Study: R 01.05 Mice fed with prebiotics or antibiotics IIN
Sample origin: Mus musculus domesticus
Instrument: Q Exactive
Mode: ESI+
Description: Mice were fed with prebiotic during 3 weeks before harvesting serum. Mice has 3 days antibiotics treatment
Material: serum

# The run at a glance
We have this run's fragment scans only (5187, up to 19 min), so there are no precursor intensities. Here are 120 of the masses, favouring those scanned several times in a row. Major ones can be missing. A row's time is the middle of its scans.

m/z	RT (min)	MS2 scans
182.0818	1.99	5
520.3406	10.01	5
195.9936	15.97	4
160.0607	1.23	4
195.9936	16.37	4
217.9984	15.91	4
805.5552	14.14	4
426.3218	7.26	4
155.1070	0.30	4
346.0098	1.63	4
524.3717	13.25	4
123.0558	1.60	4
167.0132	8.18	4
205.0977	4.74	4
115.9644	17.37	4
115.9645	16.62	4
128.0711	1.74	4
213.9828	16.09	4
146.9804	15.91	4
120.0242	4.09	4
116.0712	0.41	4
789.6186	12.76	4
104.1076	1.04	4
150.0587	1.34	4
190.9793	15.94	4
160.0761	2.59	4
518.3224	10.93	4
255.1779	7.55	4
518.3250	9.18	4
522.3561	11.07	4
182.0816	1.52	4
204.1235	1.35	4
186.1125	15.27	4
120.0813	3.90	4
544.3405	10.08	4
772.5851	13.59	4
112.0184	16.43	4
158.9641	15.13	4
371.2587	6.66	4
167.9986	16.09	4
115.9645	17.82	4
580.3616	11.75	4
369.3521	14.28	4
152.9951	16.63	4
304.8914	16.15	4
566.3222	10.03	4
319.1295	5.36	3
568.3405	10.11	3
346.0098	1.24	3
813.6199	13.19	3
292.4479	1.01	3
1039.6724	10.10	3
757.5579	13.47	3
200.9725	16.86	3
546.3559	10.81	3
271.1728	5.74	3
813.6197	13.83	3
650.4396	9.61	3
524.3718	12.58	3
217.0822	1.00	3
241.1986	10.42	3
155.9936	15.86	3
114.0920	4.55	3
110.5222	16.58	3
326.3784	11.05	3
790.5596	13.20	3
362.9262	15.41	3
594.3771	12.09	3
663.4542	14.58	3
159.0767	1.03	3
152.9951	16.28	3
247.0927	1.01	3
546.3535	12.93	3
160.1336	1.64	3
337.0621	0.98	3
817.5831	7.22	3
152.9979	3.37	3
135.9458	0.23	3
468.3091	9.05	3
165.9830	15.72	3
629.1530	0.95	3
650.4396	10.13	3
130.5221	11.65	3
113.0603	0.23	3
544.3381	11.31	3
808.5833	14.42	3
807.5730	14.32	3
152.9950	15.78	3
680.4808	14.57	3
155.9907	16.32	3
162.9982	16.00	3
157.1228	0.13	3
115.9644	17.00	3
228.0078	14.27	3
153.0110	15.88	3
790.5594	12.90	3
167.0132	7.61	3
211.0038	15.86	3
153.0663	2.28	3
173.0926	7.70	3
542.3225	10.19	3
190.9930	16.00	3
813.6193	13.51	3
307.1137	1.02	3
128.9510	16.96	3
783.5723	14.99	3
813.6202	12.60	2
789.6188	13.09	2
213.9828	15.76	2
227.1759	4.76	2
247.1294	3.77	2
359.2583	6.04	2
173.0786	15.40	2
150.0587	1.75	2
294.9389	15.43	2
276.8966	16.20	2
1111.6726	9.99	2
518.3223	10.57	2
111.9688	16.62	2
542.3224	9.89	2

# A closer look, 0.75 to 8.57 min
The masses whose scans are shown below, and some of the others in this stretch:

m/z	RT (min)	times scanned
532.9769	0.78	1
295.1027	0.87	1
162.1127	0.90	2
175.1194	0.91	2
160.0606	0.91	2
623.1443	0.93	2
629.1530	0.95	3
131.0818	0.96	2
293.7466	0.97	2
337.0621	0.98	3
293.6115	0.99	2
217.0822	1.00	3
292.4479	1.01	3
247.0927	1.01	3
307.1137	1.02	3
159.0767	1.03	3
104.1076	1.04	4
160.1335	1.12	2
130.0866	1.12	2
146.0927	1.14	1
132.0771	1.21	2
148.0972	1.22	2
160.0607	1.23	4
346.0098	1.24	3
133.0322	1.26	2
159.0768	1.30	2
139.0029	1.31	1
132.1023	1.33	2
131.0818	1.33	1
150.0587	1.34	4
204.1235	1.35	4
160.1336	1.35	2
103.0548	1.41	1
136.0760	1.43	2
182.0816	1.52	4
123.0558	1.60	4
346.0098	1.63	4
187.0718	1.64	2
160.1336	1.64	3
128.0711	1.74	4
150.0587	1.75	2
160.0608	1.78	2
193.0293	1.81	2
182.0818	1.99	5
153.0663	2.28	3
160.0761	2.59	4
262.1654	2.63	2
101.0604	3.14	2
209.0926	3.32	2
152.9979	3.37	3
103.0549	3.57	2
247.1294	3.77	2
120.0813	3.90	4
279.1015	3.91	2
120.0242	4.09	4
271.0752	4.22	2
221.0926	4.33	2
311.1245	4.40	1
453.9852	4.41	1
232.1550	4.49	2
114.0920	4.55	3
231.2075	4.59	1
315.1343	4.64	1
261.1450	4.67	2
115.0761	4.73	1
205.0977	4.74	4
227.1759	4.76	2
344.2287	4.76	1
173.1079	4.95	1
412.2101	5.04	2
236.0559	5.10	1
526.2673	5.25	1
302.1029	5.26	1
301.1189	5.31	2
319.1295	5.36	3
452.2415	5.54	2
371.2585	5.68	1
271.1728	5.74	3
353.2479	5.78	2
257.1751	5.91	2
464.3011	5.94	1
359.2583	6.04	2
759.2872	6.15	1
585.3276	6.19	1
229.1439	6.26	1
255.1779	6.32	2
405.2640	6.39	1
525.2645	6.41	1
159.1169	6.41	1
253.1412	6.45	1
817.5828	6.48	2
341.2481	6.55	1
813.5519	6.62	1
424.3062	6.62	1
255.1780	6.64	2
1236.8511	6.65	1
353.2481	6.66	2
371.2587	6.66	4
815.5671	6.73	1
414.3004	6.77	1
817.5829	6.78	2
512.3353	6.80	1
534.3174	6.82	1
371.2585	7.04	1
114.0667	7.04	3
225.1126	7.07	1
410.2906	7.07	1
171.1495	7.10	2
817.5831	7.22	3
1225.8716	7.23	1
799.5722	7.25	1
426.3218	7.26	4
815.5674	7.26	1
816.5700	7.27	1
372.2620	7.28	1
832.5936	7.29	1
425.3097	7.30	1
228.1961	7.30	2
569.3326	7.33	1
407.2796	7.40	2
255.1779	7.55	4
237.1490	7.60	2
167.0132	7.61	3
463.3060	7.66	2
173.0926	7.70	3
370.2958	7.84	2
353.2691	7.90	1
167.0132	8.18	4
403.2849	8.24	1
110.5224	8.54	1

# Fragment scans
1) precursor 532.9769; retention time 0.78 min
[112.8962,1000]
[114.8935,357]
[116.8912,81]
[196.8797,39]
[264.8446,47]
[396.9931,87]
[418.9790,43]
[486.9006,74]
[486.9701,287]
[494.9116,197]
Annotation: Likely inorganic or metal-containing ion. Estimated probability 0.80.

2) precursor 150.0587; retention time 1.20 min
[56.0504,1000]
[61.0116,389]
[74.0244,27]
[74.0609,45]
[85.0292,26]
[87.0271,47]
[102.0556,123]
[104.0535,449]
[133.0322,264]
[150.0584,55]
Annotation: Methionine, C5H11NO2S, [M+H]+, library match (level 2). SMILES CSCCC(N)C(=O)O. (Organic acids and derivatives > Carboxylic acids and derivatives).
Peak formulas, by exact mass: m/z 56.0504 C3H6N+; m/z 61.0116 C2H5S+; m/z 74.0244 C2H4NO2+; m/z 74.0609 C3H8NO+; m/z 85.0292 C4H5O2+; m/z 87.0271 C4H7S+; m/z 102.0556 C4H8NO2+; m/z 104.0535 C4H10NS+; m/z 133.0322 C5H9O2S+; m/z 150.0584 C5H12NO2S+ (precursor)

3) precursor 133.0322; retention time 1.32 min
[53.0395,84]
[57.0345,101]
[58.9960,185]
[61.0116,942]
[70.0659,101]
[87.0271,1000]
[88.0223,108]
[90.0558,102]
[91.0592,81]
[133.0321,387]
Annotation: Comes out with scan 2, and the two masses fit one molecule, C5H11NO2S, as [M+H]+ there and [M+H-NH3]+ here. From this scan alone: Precursor loses CH2O2 to 87.0271.

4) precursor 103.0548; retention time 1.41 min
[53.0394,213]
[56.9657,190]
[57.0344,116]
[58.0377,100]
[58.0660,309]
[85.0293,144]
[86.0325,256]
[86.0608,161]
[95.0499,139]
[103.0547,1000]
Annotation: Best ion formula, uncertain: C8H7+. Another ion of the same compound would help confirm this.

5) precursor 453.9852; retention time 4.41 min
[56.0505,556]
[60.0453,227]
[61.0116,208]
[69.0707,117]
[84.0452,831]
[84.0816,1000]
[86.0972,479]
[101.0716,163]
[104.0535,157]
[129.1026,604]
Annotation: Low-mass fragments fit 129.1026 C6H13N2O+, 101.0716 C4H9N2O+, 86.0972 C5H12N+, 84.0816 C5H10N+, 84.0452 C4H6NO+, 69.0707 C5H9+, 60.0453 C2H6NO+.

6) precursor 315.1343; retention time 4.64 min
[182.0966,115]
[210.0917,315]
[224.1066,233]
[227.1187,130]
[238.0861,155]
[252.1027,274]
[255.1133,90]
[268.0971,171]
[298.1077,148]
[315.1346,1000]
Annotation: Best ion formula, uncertain: C17H19N2O4+. Estimated probability 0.88.
Peak formulas, by exact mass: m/z 182.0966 C13H12N+; m/z 210.0917 C14H12NO+; m/z 227.1187 C14H15N2O+; m/z 252.1027 C16H14NO2+; m/z 255.1133 C15H15N2O2+; m/z 315.1346 C17H19N2O4+ (precursor)

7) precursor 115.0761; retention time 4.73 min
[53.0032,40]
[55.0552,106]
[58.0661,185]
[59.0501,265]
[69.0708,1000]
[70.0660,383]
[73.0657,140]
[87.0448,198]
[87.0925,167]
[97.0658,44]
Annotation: Precursor loses C2H4 to 87.0448, C2H2O to 73.0657, CH2O2 to 69.0708, C2H4O2 to 55.0552. Low-mass fragments fit 87.0448 C4H7O2+, 73.0657 C4H9O+, 70.0660 C4H8N+, 69.0708 C5H9+, 59.0501 C3H7O+, 58.0661 C3H8N+.

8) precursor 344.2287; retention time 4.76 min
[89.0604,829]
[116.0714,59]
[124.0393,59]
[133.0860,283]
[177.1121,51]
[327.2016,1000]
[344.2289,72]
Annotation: [M+NH4]+ of C14H30O8: heptaethylene glycol, OCCOCCOCCOCCOCCOCCOCCO. Estimated probability 0.93. Likely class: Organooxygen compounds.
Ranked candidates for C14H30O8 [M+NH4]+: heptaethylene glycol, OCCOCCOCCOCCOCCOCCOCCO, p=93%; other, p=7%
Peak formulas, by exact mass: m/z 89.0604 C4H9O2+; m/z 133.0860 C6H13O3+; m/z 344.2289 C14H34NO8+ (precursor)

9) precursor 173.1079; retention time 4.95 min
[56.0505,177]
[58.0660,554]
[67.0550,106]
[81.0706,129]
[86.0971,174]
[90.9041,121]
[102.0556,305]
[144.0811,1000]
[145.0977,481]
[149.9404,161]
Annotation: Best ion formula, uncertain: C11H13N2+. Estimated probability 0.90.
Peak formulas, by exact mass: m/z 56.0505 C3H6N+; m/z 58.0660 C3H8N+; m/z 67.0550 C5H7+; m/z 81.0706 C6H9+; m/z 144.0811 C10H10N+

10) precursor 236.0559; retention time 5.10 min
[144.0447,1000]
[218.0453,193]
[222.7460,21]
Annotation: Ion C11H10NO5+, likely [M+H]+ of C11H9NO5; structure open. Estimated probability 0.79.
Peak formulas, by exact mass: m/z 144.0447 C9H6NO+; m/z 218.0453 C11H8NO4+

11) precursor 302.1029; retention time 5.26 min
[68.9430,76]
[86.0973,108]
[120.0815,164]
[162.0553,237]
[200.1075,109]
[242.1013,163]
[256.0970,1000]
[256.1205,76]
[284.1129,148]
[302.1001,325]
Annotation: The ion is C16H16NO5+. Another ion of the same compound would help confirm this.

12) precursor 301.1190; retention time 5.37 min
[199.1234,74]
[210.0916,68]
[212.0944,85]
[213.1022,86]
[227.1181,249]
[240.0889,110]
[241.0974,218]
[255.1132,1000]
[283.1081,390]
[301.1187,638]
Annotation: Ion C16H17N2O4+, likely [M+H]+ of C16H16N2O4; structure open. Estimated probability 0.90.
Peak formulas, by exact mass: m/z 199.1234 C13H15N2+; m/z 210.0916 C14H12NO+; m/z 255.1132 C15H15N2O2+; m/z 301.1187 C16H17N2O4+ (precursor)

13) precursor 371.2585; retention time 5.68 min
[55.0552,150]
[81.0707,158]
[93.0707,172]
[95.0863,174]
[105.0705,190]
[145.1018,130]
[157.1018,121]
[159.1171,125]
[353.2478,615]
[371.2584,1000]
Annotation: Ion C24H35O3+, likely [M+H-2H2O]+ of C24H38O5; structure open. Estimated probability 0.86. Likely class: Steroids and steroid derivatives.
Ranked candidates for C24H38O5 [M+H-2H2O]+: CC(CCC(=O)O)C1CCC2C3=C(CC(O)C21C)C1(C)CCC(O)CC1CC3O, p=10%; other, p=90%
Peak formulas, by exact mass: m/z 55.0552 C4H7+; m/z 81.0707 C6H9+; m/z 93.0707 C7H9+; m/z 95.0863 C7H11+; m/z 105.0705 C8H9+; m/z 145.1018 C11H13+; m/z 157.1018 C12H13+; m/z 159.1171 C12H15+; m/z 371.2584 C24H35O3+ (precursor)

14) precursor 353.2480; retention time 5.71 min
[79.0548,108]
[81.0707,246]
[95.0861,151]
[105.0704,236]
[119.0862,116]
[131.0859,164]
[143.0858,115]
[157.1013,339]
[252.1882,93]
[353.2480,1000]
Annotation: Ion C24H33O2+, likely [M+H-2H2O]+ of C24H36O4; structure open. Estimated probability 0.75. Likely class: Steroids and steroid derivatives.
Ranked candidates for C24H36O4 [M+H-2H2O]+: CC(CCC(=O)O)C1CCC2C3C(O)C=C4CC(O)C=CC4(C)C3CCC12C (in silico), p=14%; 1alpha-Hydroxy-25,26,27-trinorvitamin D3 24-carboxylic acid, C=C1C(=CC=C2CCCC3(C)C2CCC3C(C)CCC(=O)O)CC(O)CC1O, p=6%; other, p=80%
Peak formulas, by exact mass: m/z 79.0548 C6H7+; m/z 81.0707 C6H9+; m/z 95.0861 C7H11+; m/z 105.0704 C8H9+; m/z 119.0862 C9H11+; m/z 131.0859 C10H11+; m/z 143.0858 C11H11+; m/z 157.1013 C12H13+; m/z 252.1882 C19H24+•; m/z 353.2480 C24H33O2+ (precursor)

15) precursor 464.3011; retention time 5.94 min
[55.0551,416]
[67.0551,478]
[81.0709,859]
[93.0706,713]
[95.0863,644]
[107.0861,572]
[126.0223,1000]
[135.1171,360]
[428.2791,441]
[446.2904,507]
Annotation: Best ion formula, uncertain: C26H42NO6+. This spectrum alone may not be enough to confirm it. Estimated probability 0.78.
Peak formulas, by exact mass: m/z 55.0551 C4H7+; m/z 67.0551 C5H7+; m/z 81.0709 C6H9+; m/z 93.0706 C7H9+; m/z 95.0863 C7H11+; m/z 107.0861 C8H11+; m/z 135.1171 C10H15+

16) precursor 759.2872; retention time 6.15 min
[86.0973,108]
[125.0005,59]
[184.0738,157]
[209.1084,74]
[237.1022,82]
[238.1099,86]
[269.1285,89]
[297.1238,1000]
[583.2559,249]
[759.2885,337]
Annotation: Precursor loses C6H8O6 to 583.2559. Low-mass fragments fit 86.0973 C5H12N+.

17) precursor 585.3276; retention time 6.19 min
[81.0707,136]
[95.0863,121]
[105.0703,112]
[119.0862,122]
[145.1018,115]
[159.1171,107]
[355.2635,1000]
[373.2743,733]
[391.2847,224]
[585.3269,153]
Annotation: The ion is C30H49O11+.

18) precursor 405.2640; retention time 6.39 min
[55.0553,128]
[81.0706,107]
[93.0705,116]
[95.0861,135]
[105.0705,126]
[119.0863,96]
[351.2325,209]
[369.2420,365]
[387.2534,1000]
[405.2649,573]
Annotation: Ion C24H37O5+, likely [M+H]+ of C24H36O5; structure open.

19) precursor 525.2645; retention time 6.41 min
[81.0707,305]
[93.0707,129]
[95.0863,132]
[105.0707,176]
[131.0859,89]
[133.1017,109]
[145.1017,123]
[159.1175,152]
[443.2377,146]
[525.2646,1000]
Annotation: Tentative formulas, best first: C34H37O5+ 0.67; C26H41N2O7S+ 0.27. Assuming C34H37O5+: assigned product ions: 443.2377 C33H31O+, 159.1175 C12H15+, 145.1017 C11H13+, 133.1017 C10H13+, 131.0859 C10H11+, 105.0707 C8H9+, 95.0863 C7H11+, 93.0707 C7H9+, 81.0707 C6H9+.

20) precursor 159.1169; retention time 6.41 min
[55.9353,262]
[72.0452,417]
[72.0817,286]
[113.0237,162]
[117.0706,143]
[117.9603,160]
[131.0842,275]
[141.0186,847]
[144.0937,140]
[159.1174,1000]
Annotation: Best ion formula, uncertain: C12H15+. Possibly formed in the source. Some main peaks are unassigned, so the spectrum may be mixed.

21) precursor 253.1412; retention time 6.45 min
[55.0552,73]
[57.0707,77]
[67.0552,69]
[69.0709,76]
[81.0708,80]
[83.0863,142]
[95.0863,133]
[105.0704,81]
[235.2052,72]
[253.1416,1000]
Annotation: Best ion formula, uncertain: C12H22NaO4+. Estimated probability 0.56.
Ranked candidates for C12H22O4 [M+Na]+: 10-ethoxy-10-oxodecanoic acid, CCOC(=O)CCCCCCCCC(=O)O, p=28%; 10-acetoxydecanoic acid, CC(=O)OCCCCCCCCCC(=O)O, p=4%; other, p=68%
Peak formulas, by exact mass: m/z 55.0552 C4H7+; m/z 57.0707 C4H9+; m/z 67.0552 C5H7+; m/z 69.0709 C5H9+; m/z 81.0708 C6H9+; m/z 83.0863 C6H11+; m/z 95.0863 C7H11+; m/z 105.0704 C8H9+; m/z 253.1416 C12H22NaO4+ (precursor)

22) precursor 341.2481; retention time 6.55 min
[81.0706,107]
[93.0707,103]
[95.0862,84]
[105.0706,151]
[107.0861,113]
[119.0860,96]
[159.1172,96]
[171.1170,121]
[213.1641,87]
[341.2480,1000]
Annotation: Ion C23H33O2+, likely [M+H-2H2O]+ of C23H36O4; structure open. Estimated probability 0.83. Likely class: Steroids and steroid derivatives.
Ranked candidates for C23H36O4 [M+H-2H2O]+: CC(CC(=O)O)C1CCC2C3C=CC4CC(O)CCC4(C)C3CC(O)C12C, p=8%; CC(CC(=O)O)C1C=CC2C3C(O)CC4CC(O)CCC4(C)C3CCC12C (in silico), p=3%; other, p=89%
Peak formulas, by exact mass: m/z 81.0706 C6H9+; m/z 93.0707 C7H9+; m/z 95.0862 C7H11+; m/z 105.0706 C8H9+; m/z 107.0861 C8H11+; m/z 119.0860 C9H11+; m/z 159.1172 C12H15+; m/z 171.1170 C13H15+; m/z 213.1641 C16H21+; m/z 341.2480 C23H33O2+ (precursor)

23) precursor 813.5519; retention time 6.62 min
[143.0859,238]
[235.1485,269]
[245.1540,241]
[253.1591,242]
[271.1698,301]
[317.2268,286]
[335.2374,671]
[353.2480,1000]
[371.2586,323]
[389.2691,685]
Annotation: The ion is C48H77O10+.

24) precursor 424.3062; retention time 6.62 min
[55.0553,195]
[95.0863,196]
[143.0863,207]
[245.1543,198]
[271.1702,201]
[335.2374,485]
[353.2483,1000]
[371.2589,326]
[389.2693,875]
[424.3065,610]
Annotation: [M+NH4]+ of C24H38O5; best candidate, uncertain: 7-Ketodeoxycholic acid, CC(CCC(=O)O)C1CCC2C3C(=O)CC4CC(O)CCC4(C)C3CC(O)C12C. Estimated probability 0.65. Likely class: Steroids and steroid derivatives.
Ranked candidates for C24H38O5 [M+NH4]+: 7-Ketodeoxycholic acid, CC(CCC(=O)O)C1CCC2C3C(=O)CC4CC(O)CCC4(C)C3CC(O)C12C, p=65%; other, p=35%
Peak formulas, by exact mass: m/z 55.0553 C4H7+; m/z 95.0863 C7H11+; m/z 143.0863 C11H11+; m/z 353.2483 C24H33O2+; m/z 371.2589 C24H35O3+; m/z 424.3065 C24H42NO5+ (precursor)

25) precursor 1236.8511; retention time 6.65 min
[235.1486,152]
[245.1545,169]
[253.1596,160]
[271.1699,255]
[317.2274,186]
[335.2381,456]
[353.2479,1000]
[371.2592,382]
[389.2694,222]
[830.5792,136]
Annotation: Unassigned.

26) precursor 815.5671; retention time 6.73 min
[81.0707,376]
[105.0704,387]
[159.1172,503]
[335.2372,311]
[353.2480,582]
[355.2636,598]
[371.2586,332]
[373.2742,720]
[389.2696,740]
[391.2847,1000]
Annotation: Low-mass fragments fit 159.1172 C12H15+, 105.0704 C8H9+, 81.0707 C6H9+.

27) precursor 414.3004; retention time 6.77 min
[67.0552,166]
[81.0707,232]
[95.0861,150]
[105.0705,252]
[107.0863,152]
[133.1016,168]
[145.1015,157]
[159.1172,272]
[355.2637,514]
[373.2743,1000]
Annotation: The ion is C26H40NO3+. Estimated probability 0.97. Likely class: Steroids and steroid derivatives.
Peak formulas, by exact mass: m/z 67.0552 C5H7+; m/z 81.0707 C6H9+; m/z 95.0861 C7H11+; m/z 105.0705 C8H9+; m/z 107.0863 C8H11+; m/z 133.1016 C10H13+; m/z 145.1015 C11H13+; m/z 159.1172 C12H15+

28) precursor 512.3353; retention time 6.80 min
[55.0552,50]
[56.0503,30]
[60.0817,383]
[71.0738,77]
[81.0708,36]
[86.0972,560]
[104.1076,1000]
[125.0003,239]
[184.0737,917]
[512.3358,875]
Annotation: Tentatively the lipid LPC 16:0;O (C24H50NO8P, [M+H]+). Estimated probability 0.81.
Peak formulas, by exact mass: m/z 55.0552 C4H7+; m/z 60.0817 C3H10N+; m/z 86.0972 C5H12N+; m/z 104.1076 C5H14NO+; m/z 125.0003 C2H6O4P+; m/z 184.0737 C5H15NO4P+; m/z 512.3358 C24H51NO8P+ (precursor)

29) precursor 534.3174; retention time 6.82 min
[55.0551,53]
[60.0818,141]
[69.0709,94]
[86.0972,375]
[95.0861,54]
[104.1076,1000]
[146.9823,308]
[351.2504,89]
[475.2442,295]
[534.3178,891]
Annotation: Elutes with scan 28, and the two masses fit one molecule, C24H50NO8P, as [M+H]+ there and [M+Na]+ here. Tentatively the lipid LPC 16:0;O (C24H50NO8P, [M+Na]+). Estimated probability 0.93.
Peak formulas, by exact mass: m/z 55.0551 C4H7+; m/z 60.0818 C3H10N+; m/z 69.0709 C5H9+; m/z 86.0972 C5H12N+; m/z 95.0861 C7H11+; m/z 104.1076 C5H14NO+; m/z 146.9823 C2H5NaO4P+; m/z 475.2442 C21H41NaO8P+; m/z 534.3178 C24H50NNaO8P+ (precursor)

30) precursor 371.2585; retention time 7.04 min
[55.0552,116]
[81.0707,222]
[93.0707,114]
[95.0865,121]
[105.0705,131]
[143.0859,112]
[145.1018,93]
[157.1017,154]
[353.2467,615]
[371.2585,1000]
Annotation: The ion is C24H35O3+. Estimated probability 0.99. Likely class: Steroids and steroid derivatives.
Peak formulas, by exact mass: m/z 55.0552 C4H7+; m/z 81.0707 C6H9+; m/z 93.0707 C7H9+; m/z 95.0865 C7H11+; m/z 105.0705 C8H9+; m/z 143.0859 C11H11+; m/z 145.1018 C11H13+; m/z 157.1017 C12H13+; m/z 371.2585 C24H35O3+ (precursor)

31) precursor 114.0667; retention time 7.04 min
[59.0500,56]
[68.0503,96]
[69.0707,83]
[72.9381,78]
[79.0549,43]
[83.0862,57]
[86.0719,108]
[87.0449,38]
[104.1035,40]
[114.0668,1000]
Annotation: [M+H]+ of C4H7N3O; best candidate, uncertain: Creatinine, CN1CC(=O)NC1=N.

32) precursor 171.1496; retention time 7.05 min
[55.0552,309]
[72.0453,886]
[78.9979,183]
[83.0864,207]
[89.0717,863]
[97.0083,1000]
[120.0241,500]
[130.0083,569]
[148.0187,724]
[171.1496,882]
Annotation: Ion C9H19N2O+, likely [M+H]+ of C9H18N2O; structure open.

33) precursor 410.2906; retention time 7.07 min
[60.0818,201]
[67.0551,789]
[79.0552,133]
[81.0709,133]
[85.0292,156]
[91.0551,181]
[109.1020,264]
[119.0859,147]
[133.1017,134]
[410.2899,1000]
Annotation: Tentative formulas, best first: C23H40NO5+ 0.88. Assuming C23H40NO5+: peaks explained: 133.1017 C10H13+, 119.0859 C9H11+, 109.1020 C8H13+, 91.0551 C7H7+, 85.0292 C4H5O2+, 81.0709 C6H9+, 79.0552 C6H7+, 67.0551 C5H7+, 60.0818 C3H10N+.

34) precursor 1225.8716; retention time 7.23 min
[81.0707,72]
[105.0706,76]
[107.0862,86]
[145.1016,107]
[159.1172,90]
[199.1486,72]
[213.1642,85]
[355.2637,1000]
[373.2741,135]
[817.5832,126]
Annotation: Low-mass fragments fit 159.1172 C12H15+, 145.1016 C11H13+, 107.0862 C8H11+, 105.0706 C8H9+, 81.0707 C6H9+.

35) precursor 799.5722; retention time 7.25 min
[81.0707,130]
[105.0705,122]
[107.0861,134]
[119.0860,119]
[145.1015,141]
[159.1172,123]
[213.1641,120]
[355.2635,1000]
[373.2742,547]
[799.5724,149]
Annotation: Best ion formula, uncertain: C48H79O9+. Another ion of the same compound would help confirm this.

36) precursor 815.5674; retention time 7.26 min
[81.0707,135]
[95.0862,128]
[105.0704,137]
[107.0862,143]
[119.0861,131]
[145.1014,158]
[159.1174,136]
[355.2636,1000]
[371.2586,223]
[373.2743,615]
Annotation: Low-mass fragments fit 159.1174 C12H15+, 145.1014 C11H13+, 119.0861 C9H11+, 107.0862 C8H11+, 105.0704 C8H9+, 95.0862 C7H11+, 81.0707 C6H9+.

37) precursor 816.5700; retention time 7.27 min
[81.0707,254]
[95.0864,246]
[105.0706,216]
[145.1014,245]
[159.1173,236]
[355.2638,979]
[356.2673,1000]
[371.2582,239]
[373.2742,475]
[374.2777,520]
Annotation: Low-mass fragments fit 159.1173 C12H15+, 145.1014 C11H13+, 105.0706 C8H9+, 95.0864 C7H11+, 81.0707 C6H9+.

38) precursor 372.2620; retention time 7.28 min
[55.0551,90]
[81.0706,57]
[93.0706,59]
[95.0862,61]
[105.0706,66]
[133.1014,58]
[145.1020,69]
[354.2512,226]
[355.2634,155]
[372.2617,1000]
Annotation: Low-mass fragments fit 145.1020 C11H13+, 133.1014 C10H13+, 105.0706 C8H9+, 95.0862 C7H11+, 93.0706 C7H9+, 81.0706 C6H9+, 55.0551 C4H7+.

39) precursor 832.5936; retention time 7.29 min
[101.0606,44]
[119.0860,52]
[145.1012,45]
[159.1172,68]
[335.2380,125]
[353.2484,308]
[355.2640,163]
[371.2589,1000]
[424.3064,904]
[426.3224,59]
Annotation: Best ion formula, uncertain: C48H82NO10+. Estimated probability 0.69.
Peak formulas, by exact mass: m/z 101.0606 C5H9O2+; m/z 119.0860 C9H11+; m/z 145.1012 C11H13+; m/z 159.1172 C12H15+; m/z 335.2380 C24H31O+; m/z 353.2484 C24H33O2+; m/z 355.2640 C24H35O2+; m/z 371.2589 C24H35O3+; m/z 426.3224 C24H44NO5+

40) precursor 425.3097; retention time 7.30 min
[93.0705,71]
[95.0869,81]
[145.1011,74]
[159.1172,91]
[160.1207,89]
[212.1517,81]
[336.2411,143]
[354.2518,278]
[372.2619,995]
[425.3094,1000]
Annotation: The ion is C24H42NO5+. The selected precursor is its M+1 isotope peak.

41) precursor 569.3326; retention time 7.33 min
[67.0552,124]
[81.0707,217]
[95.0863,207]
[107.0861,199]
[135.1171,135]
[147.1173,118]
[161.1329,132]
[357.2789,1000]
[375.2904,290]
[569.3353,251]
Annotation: The ion is C30H49O10+. Estimated probability 1.00. Likely class: Steroids and steroid derivatives.
Peak formulas, by exact mass: m/z 67.0552 C5H7+; m/z 81.0707 C6H9+; m/z 95.0863 C7H11+; m/z 107.0861 C8H11+; m/z 135.1171 C10H15+; m/z 147.1173 C11H15+; m/z 161.1329 C12H17+; m/z 375.2904 C24H39O3+; m/z 569.3353 C30H49O10+ (precursor)

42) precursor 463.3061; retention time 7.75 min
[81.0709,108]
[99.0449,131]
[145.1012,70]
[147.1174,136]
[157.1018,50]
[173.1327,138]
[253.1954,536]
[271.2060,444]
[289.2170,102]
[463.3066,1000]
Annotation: Ion C27H43O6+, likely [M+H]+ of C27H42O6; structure open.

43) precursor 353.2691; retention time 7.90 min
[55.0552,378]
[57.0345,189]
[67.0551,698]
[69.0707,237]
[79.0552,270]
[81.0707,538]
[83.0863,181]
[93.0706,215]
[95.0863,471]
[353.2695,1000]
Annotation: Probably MG 18:3, C21H36O4, as [M+H]+. Estimated probability 0.76.
Peak formulas, by exact mass: m/z 55.0552 C4H7+; m/z 57.0345 C3H5O+; m/z 67.0551 C5H7+; m/z 69.0707 C5H9+; m/z 79.0552 C6H7+; m/z 81.0707 C6H9+; m/z 83.0863 C6H11+; m/z 93.0706 C7H9+; m/z 95.0863 C7H11+; m/z 353.2695 C21H37O4+ (precursor)

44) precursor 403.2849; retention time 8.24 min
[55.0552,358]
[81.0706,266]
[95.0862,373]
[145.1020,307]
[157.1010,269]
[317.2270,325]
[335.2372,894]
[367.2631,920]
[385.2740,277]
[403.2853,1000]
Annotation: The ion is C25H39O4+. Estimated probability 0.99. Likely class: Steroids and steroid derivatives.
Ranked candidates: COC(=O)CCC(C)C1CCC2C3C(=O)CC4CC(O)CCC4(C)C3CC(O)C12C as [M+H-H2O]+, p=38%; COC(=O)CCC(C)C1CC(O)C2C3C(O)CC4CC(O)CCC4(C)C3CC(O)C12C as [M+H-2H2O]+, p=10%; other, p=52%
Peak formulas, by exact mass: m/z 55.0552 C4H7+; m/z 81.0706 C6H9+; m/z 95.0862 C7H11+; m/z 145.1020 C11H13+; m/z 317.2270 C24H29+; m/z 403.2853 C25H39O4+ (precursor)

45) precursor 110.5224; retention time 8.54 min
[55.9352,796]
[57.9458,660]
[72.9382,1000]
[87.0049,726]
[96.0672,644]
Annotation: Likely inorganic or metal-containing ion. Estimated probability 0.65.

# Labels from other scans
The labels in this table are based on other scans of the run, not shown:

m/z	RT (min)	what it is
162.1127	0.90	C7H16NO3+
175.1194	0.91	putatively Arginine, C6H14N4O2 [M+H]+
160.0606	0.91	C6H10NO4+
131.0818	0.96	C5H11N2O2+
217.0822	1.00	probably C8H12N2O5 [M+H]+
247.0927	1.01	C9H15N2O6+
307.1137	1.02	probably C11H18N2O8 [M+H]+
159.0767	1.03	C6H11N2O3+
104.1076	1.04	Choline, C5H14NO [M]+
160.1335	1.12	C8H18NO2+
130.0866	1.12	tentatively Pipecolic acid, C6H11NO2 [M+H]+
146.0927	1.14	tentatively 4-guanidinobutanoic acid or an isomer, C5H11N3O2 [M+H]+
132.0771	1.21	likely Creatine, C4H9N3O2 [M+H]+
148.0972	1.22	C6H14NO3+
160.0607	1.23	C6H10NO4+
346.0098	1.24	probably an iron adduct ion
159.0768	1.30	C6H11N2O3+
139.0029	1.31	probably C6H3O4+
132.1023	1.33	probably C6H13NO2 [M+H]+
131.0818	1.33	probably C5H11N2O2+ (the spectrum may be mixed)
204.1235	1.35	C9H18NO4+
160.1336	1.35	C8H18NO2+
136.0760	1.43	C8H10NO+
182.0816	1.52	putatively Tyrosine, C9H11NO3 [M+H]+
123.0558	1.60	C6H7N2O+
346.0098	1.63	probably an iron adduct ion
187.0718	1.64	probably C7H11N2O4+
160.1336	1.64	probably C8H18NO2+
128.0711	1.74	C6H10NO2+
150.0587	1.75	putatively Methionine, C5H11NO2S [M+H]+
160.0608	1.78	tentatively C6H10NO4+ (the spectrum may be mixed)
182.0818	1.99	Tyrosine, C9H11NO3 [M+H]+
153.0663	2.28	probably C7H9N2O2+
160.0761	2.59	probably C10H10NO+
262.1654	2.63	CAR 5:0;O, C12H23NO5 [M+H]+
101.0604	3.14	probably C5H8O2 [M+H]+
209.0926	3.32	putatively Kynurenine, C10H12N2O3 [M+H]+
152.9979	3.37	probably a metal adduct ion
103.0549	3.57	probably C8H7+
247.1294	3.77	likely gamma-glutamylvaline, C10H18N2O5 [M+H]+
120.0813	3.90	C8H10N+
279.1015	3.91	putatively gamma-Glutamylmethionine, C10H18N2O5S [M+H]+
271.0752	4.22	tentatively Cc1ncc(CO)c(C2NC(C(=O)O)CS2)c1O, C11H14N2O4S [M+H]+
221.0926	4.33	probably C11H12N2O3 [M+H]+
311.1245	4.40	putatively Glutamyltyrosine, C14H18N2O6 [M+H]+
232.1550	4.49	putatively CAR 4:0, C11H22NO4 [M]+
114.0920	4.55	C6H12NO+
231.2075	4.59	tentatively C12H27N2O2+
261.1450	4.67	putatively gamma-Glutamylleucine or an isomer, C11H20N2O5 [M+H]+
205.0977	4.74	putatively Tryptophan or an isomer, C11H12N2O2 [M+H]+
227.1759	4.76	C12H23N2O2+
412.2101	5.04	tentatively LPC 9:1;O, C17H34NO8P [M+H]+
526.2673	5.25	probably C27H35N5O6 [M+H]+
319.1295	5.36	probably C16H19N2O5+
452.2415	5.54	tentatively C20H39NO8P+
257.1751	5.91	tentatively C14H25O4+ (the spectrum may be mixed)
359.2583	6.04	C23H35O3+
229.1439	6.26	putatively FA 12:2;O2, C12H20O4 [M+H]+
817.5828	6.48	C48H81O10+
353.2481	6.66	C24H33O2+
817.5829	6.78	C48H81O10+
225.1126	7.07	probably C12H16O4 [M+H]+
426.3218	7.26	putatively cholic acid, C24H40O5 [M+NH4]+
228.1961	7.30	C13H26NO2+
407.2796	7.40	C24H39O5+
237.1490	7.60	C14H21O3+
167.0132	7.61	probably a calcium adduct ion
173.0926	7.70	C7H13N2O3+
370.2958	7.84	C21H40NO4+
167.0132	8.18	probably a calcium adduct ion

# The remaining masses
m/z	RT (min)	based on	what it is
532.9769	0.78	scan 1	probably an inorganic or metal-containing ion
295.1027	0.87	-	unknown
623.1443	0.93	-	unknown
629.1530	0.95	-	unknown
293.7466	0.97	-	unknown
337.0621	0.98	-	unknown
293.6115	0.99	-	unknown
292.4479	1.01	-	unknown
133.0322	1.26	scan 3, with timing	probably [M+H-NH3]+ of the molecule that gives 150.0587 (putatively Methionine)
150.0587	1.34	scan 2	putatively Methionine, C5H11NO2S [M+H]+
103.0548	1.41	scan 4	tentatively C8H7+
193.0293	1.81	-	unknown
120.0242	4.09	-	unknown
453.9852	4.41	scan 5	unknown
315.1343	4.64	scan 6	tentatively C17H19N2O4+
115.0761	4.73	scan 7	unknown
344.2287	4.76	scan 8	heptaethylene glycol, C14H30O8 [M+NH4]+, usually a lab contaminant
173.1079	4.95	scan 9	tentatively C11H13N2+
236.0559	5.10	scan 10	probably C11H9NO5 [M+H]+
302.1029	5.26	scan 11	probably C16H16NO5+
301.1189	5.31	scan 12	probably C16H16N2O4 [M+H]+
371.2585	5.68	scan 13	probably C24H38O5 [M+H-2H2O]+
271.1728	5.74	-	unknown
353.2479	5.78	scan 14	probably C24H36O4 [M+H-2H2O]+
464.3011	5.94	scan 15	tentatively C26H42NO6+
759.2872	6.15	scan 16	unknown
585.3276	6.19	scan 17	probably C30H49O11+
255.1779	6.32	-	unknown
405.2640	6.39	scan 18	probably C24H36O5 [M+H]+
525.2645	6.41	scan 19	unknown
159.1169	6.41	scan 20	tentatively C12H15+ (the spectrum may be mixed)
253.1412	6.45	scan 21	tentatively C12H22NaO4+
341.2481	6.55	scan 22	probably C23H36O4 [M+H-2H2O]+
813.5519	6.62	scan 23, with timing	probably [2M+H]+ of the molecule that gives 424.3062 (tentatively 7-Ketodeoxycholic acid)
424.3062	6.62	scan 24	tentatively 7-Ketodeoxycholic acid, C24H38O5 [M+NH4]+
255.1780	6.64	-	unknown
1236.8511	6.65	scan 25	unknown
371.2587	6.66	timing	probably [M+H-2H2O]+ of the molecule that gives 424.3062 (tentatively 7-Ketodeoxycholic acid)
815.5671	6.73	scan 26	unknown
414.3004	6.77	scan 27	C26H40NO3+
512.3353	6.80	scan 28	tentatively LPC 16:0;O, C24H50NO8P [M+H]+
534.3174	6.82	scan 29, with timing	probably [M+Na]+ of the molecule that gives 512.3353 (tentatively LPC 16:0;O)
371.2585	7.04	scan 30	C24H35O3+
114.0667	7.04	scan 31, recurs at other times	tentatively Creatinine, C4H7N3O [M+H]+ (perhaps background, or a peak's tail)
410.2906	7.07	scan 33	unknown
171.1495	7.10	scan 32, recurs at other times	probably C9H18N2O [M+H]+ (perhaps background, or a peak's tail)
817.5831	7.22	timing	probably [2M+H]+ of the molecule that gives 426.3218 (putatively cholic acid)
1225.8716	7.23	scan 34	unknown
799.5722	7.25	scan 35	tentatively C48H79O9+
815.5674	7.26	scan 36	unknown
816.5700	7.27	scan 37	unknown
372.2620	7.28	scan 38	unknown
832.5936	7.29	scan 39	tentatively C48H82NO10+
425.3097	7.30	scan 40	perhaps an isotope peak of C24H42NO5+
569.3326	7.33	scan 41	C30H49O10+
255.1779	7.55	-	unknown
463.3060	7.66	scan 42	probably C27H42O6 [M+H]+
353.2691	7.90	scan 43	likely MG 18:3, C21H36O4 [M+H]+
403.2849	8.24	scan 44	C25H39O4+
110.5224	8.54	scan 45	probably an inorganic or metal-containing ion

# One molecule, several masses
- At 1.34 min, 2 masses probably come from one molecule, putatively Methionine (C5H11NO2S): 150.0587 [M+H]+ and 133.0322 [M+H-NH3]+.
- At 6.62 min, 3 masses probably come from one molecule, tentatively 7-Ketodeoxycholic acid (C24H38O5): 424.3062 [M+NH4]+, 371.2587 [M+H-2H2O]+ and 813.5519 [2M+H]+.
- At 6.80 min, 2 masses probably come from one molecule, tentatively LPC 16:0;O (C24H50NO8P): 512.3353 [M+H]+ and 534.3174 [M+Na]+.
- At 7.26 min, 2 masses probably come from one molecule, putatively cholic acid (C24H40O5): 426.3218 [M+NH4]+ and 817.5831 [2M+H]+.